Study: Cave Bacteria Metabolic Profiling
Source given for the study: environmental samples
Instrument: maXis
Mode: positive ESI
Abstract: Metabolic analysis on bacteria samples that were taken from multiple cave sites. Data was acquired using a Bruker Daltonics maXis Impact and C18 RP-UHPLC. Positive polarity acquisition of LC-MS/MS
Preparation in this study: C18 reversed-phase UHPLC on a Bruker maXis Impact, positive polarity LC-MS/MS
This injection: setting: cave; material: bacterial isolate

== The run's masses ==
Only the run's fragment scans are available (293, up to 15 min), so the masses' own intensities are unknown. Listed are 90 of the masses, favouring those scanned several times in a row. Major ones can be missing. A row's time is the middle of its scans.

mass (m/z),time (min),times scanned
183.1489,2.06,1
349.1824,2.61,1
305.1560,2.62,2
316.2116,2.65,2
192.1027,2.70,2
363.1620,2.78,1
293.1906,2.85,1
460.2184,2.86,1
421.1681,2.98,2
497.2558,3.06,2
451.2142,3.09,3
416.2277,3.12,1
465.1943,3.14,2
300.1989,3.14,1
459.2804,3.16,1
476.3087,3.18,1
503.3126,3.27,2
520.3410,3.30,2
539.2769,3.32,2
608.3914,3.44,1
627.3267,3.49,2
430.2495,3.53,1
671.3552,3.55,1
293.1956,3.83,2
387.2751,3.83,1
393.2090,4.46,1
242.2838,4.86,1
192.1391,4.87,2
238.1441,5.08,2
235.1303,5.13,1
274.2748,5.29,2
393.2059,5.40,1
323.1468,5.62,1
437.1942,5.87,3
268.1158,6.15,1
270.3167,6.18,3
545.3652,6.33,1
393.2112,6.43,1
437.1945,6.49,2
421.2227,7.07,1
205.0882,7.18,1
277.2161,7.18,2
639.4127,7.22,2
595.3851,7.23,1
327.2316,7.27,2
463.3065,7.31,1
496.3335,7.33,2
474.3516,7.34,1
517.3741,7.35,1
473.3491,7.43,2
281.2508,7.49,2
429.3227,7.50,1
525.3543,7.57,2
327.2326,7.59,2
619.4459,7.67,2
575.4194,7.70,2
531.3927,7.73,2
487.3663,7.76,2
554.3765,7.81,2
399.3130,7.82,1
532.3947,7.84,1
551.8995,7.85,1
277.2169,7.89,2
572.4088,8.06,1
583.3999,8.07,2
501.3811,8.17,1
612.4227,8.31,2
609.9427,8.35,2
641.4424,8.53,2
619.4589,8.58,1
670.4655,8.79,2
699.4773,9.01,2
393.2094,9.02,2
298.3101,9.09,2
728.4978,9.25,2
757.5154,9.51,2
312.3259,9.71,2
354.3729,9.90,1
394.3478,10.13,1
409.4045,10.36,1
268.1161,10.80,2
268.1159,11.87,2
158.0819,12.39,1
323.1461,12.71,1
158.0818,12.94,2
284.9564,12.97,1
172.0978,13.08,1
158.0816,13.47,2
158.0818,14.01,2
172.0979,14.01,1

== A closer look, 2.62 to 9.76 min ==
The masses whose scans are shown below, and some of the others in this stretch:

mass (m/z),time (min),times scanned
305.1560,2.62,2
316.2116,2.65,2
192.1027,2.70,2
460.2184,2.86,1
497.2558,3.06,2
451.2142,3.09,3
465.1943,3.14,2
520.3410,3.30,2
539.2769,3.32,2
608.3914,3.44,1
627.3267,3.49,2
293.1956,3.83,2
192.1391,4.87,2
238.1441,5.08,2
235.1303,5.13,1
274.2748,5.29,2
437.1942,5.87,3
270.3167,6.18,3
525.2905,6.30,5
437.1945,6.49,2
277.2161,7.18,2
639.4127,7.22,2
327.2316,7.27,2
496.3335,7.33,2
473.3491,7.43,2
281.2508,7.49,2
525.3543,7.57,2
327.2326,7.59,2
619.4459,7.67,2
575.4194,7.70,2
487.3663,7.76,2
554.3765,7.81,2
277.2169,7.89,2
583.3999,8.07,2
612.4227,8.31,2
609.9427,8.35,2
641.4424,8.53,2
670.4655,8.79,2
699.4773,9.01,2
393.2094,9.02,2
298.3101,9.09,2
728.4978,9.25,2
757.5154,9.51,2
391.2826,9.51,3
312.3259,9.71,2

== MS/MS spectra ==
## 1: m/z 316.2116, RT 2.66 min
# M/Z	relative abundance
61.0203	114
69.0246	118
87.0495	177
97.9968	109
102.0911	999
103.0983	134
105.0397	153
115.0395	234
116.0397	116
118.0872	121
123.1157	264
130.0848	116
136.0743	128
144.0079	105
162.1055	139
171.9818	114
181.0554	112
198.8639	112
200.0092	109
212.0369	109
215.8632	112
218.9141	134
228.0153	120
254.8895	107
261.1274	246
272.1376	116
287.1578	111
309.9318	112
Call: Composition C16H30NO5+; not identified further. This scan alone may not settle the call. Some main peaks are unassigned, so the spectrum may be mixed.

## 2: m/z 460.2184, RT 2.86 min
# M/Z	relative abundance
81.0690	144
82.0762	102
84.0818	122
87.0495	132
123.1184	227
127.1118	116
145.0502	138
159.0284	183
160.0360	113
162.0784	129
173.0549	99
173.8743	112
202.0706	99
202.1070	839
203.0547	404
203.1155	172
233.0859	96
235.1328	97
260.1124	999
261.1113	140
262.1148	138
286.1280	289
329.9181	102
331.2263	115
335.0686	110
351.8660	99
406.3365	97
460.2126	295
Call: Small ions: 123.1184 C9H15+, 84.0818 C5H10N+.

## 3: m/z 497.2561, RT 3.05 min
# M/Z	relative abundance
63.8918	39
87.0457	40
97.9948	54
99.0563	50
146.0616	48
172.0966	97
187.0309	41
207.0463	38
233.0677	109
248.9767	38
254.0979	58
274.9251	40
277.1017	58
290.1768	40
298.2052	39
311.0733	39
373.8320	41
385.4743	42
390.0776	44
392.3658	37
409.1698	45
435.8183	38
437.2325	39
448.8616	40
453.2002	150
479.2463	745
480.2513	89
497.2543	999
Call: Precursor loses H2O to 479.2463. Small ions: 99.0563 C4H7N2O+, 87.0457 C4H7O2+.

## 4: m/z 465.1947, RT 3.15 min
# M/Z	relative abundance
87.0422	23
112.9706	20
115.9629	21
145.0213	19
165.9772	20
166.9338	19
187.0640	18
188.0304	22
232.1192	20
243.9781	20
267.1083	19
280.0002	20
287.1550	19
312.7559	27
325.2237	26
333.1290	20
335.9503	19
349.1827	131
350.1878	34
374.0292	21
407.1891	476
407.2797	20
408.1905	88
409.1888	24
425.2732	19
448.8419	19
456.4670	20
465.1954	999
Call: Best ion formula, uncertain: C19H30N4NaO8+. Another ion of the same compound would help confirm this. (p = 0.54).
Peak assignments:
  232.1192 C10H18NO5+
  465.1954 precursor

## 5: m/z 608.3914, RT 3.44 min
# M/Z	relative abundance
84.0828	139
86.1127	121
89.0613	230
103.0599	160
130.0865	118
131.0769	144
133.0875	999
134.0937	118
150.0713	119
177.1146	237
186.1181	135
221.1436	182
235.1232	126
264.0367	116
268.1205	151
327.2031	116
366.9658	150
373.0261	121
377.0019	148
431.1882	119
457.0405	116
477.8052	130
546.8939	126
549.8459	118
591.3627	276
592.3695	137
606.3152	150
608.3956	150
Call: Best ion formula, uncertain: C26H58NO14+. This scan alone may not settle the call. Some main peaks are unassigned, so the spectrum may be mixed.

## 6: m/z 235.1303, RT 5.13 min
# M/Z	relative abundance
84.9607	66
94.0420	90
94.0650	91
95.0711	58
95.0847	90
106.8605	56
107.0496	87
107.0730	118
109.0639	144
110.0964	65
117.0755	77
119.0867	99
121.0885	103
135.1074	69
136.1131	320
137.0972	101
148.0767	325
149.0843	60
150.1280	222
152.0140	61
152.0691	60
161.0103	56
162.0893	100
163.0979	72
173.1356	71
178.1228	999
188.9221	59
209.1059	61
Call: Unassigned.

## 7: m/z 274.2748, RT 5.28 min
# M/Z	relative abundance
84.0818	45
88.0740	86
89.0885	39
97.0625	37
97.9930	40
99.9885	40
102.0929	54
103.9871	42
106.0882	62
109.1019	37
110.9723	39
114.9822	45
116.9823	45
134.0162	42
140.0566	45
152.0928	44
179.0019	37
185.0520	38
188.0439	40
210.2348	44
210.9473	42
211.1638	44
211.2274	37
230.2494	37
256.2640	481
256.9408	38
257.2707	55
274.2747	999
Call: Best ion formula, uncertain: C16H36NO2+. (p = 0.85).
Possible structures (probability):
  Palmitic acid, CCCCCCCCCCCCCCCC(=O)O as [M+NH4]+ (0.24)
  Lauryldiethanolamine, CCCCCCCCCCCCN(CCO)CCO as [M+H]+ (0.05)
  other (0.71)
Peak assignments:
  84.0818 C5H10N+
  88.0740 C4H10NO+
  102.0929 C5H12NO+
  106.0882 C4H12NO2+
  109.1019 C8H13+
  230.2494 C14H32NO+
  256.2640 C16H34NO+
  274.2747 precursor

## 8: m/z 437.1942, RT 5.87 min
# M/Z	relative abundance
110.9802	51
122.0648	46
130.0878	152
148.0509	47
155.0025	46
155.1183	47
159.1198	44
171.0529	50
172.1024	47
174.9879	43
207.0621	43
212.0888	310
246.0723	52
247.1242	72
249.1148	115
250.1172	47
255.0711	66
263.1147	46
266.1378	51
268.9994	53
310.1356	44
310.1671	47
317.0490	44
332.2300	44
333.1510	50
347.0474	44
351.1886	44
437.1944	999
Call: Best ion formula, uncertain: C24H30NaO6+. Another ion of the same compound would help confirm this.

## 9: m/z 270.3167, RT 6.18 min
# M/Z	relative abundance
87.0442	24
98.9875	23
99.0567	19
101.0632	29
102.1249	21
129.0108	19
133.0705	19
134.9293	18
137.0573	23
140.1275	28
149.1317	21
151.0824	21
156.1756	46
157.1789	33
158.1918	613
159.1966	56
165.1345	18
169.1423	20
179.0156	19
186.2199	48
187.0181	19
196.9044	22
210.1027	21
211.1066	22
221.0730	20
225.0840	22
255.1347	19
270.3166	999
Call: Best ion formula, uncertain: C18H40N+. (p = 0.64). Likely class: Organonitrogen compounds.
Peak assignments:
  156.1756 C10H22N+
  158.1918 C10H24N+
  186.2199 C12H28N+
  270.3166 precursor

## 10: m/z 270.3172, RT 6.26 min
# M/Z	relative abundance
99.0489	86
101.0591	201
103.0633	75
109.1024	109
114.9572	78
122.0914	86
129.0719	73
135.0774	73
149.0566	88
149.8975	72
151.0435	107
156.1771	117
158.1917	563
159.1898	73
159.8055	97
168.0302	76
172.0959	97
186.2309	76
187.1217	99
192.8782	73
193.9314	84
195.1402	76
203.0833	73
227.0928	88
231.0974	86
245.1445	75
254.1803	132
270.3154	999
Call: Best ion formula, uncertain: C18H40N+. This scan alone may not settle the call.

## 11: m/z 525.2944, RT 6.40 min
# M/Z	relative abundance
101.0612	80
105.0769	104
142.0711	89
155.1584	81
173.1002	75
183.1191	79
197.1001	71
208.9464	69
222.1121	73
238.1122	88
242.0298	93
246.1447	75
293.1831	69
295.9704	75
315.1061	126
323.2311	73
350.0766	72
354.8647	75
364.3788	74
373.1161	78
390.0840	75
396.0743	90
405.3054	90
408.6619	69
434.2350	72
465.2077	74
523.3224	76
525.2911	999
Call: Best ion formula, uncertain: C26H47NaO7P+. Another ion of the same compound would help confirm this.

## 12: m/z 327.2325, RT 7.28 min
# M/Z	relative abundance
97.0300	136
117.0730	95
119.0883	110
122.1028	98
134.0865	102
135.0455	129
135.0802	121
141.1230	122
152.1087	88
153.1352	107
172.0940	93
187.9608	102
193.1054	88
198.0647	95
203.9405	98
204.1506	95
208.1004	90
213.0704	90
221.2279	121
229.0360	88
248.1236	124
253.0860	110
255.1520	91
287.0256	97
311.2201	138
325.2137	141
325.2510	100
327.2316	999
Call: Best ion formula, uncertain: C20H32NaO2+. Another ion of the same compound would help confirm this.

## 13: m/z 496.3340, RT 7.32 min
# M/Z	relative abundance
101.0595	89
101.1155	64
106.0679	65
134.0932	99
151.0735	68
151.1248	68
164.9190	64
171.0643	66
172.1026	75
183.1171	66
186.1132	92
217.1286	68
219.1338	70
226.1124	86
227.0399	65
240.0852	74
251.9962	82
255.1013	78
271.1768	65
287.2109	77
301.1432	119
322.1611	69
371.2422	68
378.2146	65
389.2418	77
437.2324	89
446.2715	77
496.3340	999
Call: Best ion formula, uncertain: C24H51NO7P+. This scan alone may not settle the call.

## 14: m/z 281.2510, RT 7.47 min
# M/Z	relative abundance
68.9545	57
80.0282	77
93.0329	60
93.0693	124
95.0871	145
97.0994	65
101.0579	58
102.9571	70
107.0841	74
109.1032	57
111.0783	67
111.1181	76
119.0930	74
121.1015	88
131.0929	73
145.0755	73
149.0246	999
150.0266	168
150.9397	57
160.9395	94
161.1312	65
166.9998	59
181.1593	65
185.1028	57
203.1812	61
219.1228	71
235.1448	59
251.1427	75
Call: Best ion formula, uncertain: C18H33O2+. This scan alone may not settle the call. Some main peaks are unassigned, so the spectrum may be mixed.

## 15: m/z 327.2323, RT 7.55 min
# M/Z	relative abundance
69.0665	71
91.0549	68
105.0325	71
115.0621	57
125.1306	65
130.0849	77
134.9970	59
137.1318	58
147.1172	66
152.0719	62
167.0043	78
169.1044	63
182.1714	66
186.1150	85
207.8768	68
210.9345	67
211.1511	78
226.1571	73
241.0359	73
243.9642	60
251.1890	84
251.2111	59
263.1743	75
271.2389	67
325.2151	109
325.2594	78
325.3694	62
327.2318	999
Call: Best ion formula, uncertain: C20H32NaO2+. Another ion of the same compound would help confirm this.

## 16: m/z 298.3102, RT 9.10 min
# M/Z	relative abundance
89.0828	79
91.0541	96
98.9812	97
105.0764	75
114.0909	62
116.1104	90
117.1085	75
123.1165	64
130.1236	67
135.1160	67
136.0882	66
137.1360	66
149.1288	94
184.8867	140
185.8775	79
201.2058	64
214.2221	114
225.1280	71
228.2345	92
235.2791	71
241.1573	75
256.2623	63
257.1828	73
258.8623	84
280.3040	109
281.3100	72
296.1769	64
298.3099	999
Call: Best ion formula, uncertain: C19H40NO+.

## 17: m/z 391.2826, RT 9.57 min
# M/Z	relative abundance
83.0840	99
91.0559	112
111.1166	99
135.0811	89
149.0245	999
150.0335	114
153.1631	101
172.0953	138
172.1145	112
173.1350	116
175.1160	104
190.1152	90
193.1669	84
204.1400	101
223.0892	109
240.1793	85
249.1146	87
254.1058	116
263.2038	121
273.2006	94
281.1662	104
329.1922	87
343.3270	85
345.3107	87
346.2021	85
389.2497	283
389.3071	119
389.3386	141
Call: Best ion formula, uncertain: C24H39O4+.

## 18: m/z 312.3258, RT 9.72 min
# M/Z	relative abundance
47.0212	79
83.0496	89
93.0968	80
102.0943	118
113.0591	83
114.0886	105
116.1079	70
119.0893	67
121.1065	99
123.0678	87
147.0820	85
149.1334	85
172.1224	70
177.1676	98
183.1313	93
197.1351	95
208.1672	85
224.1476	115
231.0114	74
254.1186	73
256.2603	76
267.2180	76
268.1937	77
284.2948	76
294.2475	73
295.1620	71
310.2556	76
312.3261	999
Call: Best ion formula, uncertain: C20H42NO+. This scan alone may not settle the call.

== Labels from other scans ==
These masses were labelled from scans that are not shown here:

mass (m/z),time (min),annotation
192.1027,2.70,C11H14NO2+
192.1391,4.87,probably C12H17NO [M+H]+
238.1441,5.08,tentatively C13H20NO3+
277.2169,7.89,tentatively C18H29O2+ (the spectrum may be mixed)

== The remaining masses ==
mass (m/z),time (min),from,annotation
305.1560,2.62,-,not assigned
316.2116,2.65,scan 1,probably C16H30NO5+ (the spectrum may be mixed)
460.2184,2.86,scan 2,not assigned
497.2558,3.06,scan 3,not assigned
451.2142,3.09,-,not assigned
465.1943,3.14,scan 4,tentatively C19H30N4NaO8+
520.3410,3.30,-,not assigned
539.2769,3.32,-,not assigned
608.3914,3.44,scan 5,tentatively C26H58NO14+ (the spectrum may be mixed)
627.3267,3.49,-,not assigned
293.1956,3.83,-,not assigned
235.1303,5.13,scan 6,not assigned
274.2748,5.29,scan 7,tentatively C16H36NO2+
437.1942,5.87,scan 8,tentatively C24H30NaO6+
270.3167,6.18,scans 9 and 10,tentatively C18H40N+
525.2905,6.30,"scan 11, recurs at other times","tentatively C26H47NaO7P+ (perhaps background, or a peak's tail)"
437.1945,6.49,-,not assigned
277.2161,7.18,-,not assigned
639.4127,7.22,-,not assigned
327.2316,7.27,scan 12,tentatively C20H32NaO2+
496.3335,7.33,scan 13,tentatively C24H51NO7P+
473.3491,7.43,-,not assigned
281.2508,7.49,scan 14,tentatively C18H33O2+ (the spectrum may be mixed)
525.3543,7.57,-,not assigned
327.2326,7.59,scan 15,tentatively C20H32NaO2+
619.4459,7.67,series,"likely a PEG-type polymer or detergent, in a series with steps of C2H4O"
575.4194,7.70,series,"likely a PEG-type polymer or detergent, in a series with steps of C2H4O"
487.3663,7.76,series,"likely a PEG-type polymer or detergent, in a series with steps of C2H4O"
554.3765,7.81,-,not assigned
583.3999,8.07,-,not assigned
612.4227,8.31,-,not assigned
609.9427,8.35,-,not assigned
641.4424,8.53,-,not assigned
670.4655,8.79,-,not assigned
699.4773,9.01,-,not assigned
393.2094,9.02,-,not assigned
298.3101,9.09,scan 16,tentatively C19H40NO+
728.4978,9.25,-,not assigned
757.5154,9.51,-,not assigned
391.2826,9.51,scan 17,tentatively C24H39O4+
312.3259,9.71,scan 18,tentatively C20H42NO+